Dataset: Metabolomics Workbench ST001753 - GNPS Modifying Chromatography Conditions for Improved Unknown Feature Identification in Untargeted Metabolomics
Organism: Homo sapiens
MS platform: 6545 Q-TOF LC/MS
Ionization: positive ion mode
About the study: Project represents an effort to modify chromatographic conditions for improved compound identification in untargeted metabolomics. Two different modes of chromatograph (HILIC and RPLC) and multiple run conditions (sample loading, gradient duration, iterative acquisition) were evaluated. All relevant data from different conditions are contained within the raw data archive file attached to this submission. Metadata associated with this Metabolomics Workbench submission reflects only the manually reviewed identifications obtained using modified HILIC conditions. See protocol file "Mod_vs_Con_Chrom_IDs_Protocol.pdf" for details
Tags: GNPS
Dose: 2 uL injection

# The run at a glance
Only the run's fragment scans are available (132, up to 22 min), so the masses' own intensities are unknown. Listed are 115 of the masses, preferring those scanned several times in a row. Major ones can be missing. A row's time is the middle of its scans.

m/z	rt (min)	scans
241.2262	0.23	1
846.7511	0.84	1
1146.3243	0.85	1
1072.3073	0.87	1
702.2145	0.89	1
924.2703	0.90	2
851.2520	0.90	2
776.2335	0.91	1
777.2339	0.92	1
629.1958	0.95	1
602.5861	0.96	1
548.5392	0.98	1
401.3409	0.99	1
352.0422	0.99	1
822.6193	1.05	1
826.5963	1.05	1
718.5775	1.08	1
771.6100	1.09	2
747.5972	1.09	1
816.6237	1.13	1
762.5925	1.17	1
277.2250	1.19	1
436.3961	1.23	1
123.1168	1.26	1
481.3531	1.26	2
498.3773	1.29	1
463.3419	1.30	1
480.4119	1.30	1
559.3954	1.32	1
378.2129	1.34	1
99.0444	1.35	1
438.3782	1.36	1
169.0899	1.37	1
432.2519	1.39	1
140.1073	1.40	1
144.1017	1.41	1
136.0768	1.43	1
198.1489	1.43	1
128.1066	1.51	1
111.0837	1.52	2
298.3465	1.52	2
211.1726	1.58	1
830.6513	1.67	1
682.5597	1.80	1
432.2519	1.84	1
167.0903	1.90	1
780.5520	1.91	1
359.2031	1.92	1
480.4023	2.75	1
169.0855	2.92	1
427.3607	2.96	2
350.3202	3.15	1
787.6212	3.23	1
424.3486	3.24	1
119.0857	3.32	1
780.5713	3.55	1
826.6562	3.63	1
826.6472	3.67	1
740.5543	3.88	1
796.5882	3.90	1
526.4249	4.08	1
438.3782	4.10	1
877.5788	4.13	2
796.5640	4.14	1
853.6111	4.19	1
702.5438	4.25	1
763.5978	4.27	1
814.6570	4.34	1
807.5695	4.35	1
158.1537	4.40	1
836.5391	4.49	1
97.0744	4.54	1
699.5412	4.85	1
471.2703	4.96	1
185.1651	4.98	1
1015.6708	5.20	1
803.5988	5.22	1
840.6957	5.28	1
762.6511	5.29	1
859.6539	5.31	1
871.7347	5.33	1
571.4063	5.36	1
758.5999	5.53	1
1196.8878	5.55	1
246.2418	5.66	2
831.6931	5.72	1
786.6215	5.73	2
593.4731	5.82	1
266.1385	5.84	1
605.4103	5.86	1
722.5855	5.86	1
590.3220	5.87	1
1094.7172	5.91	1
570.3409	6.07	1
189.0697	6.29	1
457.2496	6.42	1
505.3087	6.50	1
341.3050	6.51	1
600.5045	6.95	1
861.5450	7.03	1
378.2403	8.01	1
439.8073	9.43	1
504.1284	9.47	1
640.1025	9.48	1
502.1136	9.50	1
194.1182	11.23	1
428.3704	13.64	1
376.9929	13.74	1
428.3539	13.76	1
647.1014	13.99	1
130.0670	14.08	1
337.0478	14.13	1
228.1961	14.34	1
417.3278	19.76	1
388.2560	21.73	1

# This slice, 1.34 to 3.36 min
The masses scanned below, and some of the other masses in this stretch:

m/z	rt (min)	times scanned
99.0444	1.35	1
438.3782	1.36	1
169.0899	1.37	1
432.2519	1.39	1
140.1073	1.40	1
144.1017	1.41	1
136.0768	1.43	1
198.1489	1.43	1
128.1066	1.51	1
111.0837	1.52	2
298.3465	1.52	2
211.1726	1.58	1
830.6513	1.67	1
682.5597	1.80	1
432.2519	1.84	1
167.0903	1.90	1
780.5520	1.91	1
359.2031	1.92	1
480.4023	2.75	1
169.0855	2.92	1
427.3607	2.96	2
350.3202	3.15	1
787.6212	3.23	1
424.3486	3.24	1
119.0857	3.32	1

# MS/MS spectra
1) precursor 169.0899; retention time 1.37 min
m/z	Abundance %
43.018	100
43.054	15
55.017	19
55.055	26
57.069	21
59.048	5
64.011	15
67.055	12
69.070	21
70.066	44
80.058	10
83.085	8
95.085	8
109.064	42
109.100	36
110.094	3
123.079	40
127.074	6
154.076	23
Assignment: Not annotated.

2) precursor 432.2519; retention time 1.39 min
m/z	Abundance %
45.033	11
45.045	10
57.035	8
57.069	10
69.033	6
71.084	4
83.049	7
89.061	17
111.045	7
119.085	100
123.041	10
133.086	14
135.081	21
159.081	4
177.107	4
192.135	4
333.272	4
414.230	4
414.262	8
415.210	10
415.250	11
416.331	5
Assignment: Ion formula probably C23H39KNO4+. Confidence 0.57.
Peak formulas, by exact mass:
- 45.033 C2H5O+
- 57.069 C4H9+
- 69.033 C4H5O+
- 83.049 C5H7O+
- 119.085 C9H11+
- 135.081 C9H11O+
- 159.081 C11H11O+
- 415.250 C23H38KNO3+•

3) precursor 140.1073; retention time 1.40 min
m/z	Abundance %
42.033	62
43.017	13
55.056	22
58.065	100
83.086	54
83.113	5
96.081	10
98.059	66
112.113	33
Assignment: Ion formula C8H14NO+; adduct and structure open. Confidence 0.97.
Peak formulas, by exact mass:
- 42.033 C2H4N+ (C6H10O lost)
- 43.017 C2H3O+ (C6H11N lost)
- 58.065 C3H8N+ (C5H6O lost)
- 83.086 C6H11+ (C2H3NO lost)
- 96.081 C6H10N+ (C2H4O lost)
- 98.059 C5H8NO+ (C3H6 lost)
- 112.113 C7H14N+ (CO lost)

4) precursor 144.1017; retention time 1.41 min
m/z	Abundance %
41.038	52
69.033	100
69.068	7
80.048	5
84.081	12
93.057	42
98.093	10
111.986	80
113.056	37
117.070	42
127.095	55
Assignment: Ion formula probably C7H14NO2+.

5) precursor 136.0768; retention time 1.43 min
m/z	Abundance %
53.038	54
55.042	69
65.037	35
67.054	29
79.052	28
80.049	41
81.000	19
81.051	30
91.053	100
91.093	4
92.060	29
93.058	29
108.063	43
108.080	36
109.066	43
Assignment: Ion formula probably C8H10NO+. The call may need more than this one scan. Confidence 0.61.
Peak formulas, by exact mass:
- 53.038 C4H5+ (C4H5NO lost)
- 67.054 C5H7+ (C3H3NO lost)
- 80.049 C5H6N+ (C3H4O lost)
- 91.053 C7H7+ (CH3NO lost)
- 108.080 C7H10N+ (CO lost)

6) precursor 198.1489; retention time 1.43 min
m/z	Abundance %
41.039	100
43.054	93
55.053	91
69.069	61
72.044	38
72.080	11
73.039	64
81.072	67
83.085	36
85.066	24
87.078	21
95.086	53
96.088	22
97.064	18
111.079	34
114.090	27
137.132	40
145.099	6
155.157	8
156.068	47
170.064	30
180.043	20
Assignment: C11H20NO2+; most likely C11H19NO2 as [M+H]+. No structure assigned. Confidence 0.83.
Peak formulas, by exact mass:
- 41.039 C3H5+
- 43.054 C3H7+
- 55.053 C4H7+
- 69.069 C5H9+
- 72.044 C3H6NO+
- 72.080 C4H10N+
- 83.085 C6H11+
- 85.066 C5H9O+
- 95.086 C7H11+
- 97.064 C6H9O+
- 111.079 C7H11O+ (C4H9NO lost)
- 114.090 C6H12NO+ (C5H8O lost)
- 137.132 C10H17+ (CH3NO2 lost)

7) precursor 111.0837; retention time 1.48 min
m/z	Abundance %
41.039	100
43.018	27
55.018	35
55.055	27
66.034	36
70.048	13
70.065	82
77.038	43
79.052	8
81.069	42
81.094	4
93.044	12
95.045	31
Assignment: Not annotated.

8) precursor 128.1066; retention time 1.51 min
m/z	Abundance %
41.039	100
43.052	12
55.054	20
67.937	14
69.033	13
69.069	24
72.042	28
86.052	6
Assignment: Ion formula C7H14NO+; adduct and structure open. Confidence 0.93.
Peak formulas, by exact mass:
- 41.039 C3H5+ (C4H9NO lost)
- 55.054 C4H7+ (C3H7NO lost)
- 69.033 C4H5O+ (C3H9N lost)
- 69.069 C5H9+ (C2H5NO lost)

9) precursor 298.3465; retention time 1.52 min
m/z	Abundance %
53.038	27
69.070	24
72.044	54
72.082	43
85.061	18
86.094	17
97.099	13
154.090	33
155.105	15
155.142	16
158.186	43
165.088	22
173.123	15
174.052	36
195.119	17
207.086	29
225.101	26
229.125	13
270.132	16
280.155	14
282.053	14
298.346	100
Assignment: Ion formula probably C20H44N+. Much of the strong signal is not assigned to this ion.

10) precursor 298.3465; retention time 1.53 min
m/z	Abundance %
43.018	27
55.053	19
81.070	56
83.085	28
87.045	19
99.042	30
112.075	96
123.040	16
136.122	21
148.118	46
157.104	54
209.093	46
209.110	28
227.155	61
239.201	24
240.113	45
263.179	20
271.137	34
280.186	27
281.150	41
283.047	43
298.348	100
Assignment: Ion formula probably C20H44N+. Much of the strong signal is not assigned to this ion.

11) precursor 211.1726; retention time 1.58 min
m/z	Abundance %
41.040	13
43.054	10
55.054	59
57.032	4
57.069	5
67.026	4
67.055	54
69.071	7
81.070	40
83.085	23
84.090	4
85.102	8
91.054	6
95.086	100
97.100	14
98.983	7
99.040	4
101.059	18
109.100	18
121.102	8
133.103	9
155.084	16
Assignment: Not annotated.

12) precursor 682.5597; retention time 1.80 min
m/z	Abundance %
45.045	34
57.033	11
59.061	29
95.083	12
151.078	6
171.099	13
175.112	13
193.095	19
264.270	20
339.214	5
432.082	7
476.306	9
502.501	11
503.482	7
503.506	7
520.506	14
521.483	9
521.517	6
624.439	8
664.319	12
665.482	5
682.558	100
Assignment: Mass differences fit C6H10O5 to 520.506. Small ions: 59.061 C2H7N2+, 57.033 C3H5O+.

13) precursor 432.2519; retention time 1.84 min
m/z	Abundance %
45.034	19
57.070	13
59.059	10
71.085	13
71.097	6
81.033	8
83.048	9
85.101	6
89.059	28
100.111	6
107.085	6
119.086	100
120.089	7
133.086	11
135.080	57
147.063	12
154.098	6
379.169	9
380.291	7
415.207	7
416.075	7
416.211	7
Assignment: Ion formula probably C23H39KNO4+. Confidence 0.57.
Peak formulas, by exact mass:
- 45.034 C2H5O+
- 57.070 C4H9+
- 71.085 C5H11+
- 81.033 C5H5O+
- 83.048 C5H7O+
- 85.101 C6H13+
- 100.111 C6H14N+
- 107.085 C8H11+
- 119.086 C9H11+
- 135.080 C9H11O+
- 154.098 C7H17KN+

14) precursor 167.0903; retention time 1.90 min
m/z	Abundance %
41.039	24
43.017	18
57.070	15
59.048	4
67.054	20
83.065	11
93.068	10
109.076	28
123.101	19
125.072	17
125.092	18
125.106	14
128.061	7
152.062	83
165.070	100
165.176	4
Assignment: Mass differences fit CO2 to 123.101. Small ions: 67.054 C5H7+, 57.070 C4H9+, 41.039 C3H5+.

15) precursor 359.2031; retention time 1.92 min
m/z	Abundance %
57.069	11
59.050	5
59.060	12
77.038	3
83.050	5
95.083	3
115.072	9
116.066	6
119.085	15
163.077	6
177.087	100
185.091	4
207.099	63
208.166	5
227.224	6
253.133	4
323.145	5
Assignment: Small ions: 83.050 C5H7O+, 59.060 C2H7N2+, 57.069 C4H9+.

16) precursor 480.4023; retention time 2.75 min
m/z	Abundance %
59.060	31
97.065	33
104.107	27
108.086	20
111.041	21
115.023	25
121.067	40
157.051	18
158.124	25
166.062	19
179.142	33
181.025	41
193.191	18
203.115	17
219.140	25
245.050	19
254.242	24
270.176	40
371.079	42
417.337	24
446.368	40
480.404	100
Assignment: Small ions: 104.107 C5H14NO+, 59.060 C2H7N2+. Possible markers: 104.107 (choline).

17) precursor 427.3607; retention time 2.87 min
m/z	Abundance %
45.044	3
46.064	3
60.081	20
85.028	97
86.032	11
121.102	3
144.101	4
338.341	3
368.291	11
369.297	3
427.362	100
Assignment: Small ions: 85.028 C4H5O2+, 60.081 C3H10N+. Possible markers: 85.028 (the acylcarnitine marker).

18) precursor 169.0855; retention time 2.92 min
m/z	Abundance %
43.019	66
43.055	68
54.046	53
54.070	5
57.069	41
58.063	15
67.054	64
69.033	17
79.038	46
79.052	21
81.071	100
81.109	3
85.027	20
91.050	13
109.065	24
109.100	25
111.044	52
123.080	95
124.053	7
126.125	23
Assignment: C9H13O3+; most likely C9H12O3 as [M+H]+. No structure assigned. Confidence 0.94.
Peak formulas, by exact mass:
- 43.019 C2H3O+
- 43.055 C3H7+
- 57.069 C4H9+
- 67.054 C5H7+
- 69.033 C4H5O+
- 79.038 C2H7O3+ (C7H6 lost)
- 109.065 C7H9O+ (C2H4O2 lost)
- 111.044 C6H7O2+ (C3H6O lost)
- 123.080 C8H11O+ (CH2O2 lost)
Possible structures for C9H12O3 [M+H]+ (probability):
- 2-(3-oxobutyl)cyclopentane-1,3-dione, CC(=O)CCC1C(=O)CCC1=O 0.08
- Epoxyoxophorone, CC1(C)CC(=O)C2OC2(C)C1=O 0.06
- 3-methyl-2-(3-oxobutyl)-2H-furan-5-one, CC(=O)CCC1OC(=O)C=C1C 0.06
- CC(=O)CCC1=C(C)COC1=O (in silico) 0.04
- 3,5-dimethyl-5-(2-oxopropyl)furan-2-one, CC(=O)CC1(C)C=C(C)C(=O)O1 0.03
- none of these 0.73

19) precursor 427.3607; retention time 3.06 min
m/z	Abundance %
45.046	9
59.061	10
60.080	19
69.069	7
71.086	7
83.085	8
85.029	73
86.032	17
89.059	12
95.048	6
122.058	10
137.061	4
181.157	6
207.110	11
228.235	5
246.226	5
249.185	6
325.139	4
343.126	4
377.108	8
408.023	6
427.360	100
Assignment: Small ions: 89.059 C4H9O2+, 85.029 C4H5O2+, 83.085 C6H11+, 71.086 C5H11+, 69.069 C5H9+, 60.080 C3H10N+, 59.061 C2H7N2+. Possible markers: 89.059 (polyethylene glycol unit), 85.029 (the acylcarnitine marker).

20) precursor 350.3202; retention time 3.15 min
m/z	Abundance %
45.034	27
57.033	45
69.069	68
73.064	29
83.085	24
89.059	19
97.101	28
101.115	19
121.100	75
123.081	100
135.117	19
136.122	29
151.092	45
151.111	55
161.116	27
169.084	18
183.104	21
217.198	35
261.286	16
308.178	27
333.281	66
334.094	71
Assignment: Small ions: 135.117 C10H15+, 123.081 C8H11O+, 97.101 C7H13+, 89.059 C4H9O2+, 83.085 C6H11+, 69.069 C5H9+, 57.033 C3H5O+, 45.034 C2H5O+. Possible markers: 89.059 (polyethylene glycol unit).

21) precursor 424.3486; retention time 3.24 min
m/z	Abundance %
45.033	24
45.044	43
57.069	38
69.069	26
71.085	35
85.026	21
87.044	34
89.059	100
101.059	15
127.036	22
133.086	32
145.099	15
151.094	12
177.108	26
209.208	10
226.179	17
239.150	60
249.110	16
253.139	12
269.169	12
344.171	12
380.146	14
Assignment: Small ions: 89.059 C4H9O2+, 87.044 C4H7O2+, 71.085 C5H11+, 69.069 C5H9+, 57.069 C4H9+, 45.033 C2H5O+. Possible markers: 89.059 (polyethylene glycol unit).

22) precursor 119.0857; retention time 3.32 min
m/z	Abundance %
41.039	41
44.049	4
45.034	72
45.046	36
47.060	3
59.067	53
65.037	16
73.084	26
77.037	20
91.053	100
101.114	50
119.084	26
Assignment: Ion formula C9H11+; adduct and structure open.

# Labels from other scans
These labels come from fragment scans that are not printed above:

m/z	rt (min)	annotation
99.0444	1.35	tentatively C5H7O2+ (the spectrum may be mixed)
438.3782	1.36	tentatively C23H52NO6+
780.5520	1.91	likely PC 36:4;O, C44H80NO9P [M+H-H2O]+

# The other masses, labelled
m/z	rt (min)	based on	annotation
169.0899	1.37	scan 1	unknown
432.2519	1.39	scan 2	tentatively C23H39KNO4+
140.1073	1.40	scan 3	C8H14NO+
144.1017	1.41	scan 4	tentatively C7H14NO2+
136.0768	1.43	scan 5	tentatively C8H10NO+
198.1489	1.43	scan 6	probably C11H19NO2 [M+H]+
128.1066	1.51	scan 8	C7H14NO+
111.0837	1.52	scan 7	unknown
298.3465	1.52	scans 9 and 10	tentatively C20H44N+ (the spectrum may be mixed)
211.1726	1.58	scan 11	unknown
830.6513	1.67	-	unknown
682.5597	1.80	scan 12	unknown
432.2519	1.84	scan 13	tentatively C23H39KNO4+
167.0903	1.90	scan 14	unknown
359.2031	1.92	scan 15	unknown
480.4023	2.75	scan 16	unknown
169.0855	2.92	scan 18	probably C9H12O3 [M+H]+
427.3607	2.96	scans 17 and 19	unknown
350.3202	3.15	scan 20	unknown
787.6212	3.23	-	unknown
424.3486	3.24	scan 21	unknown
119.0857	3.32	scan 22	probably C9H11+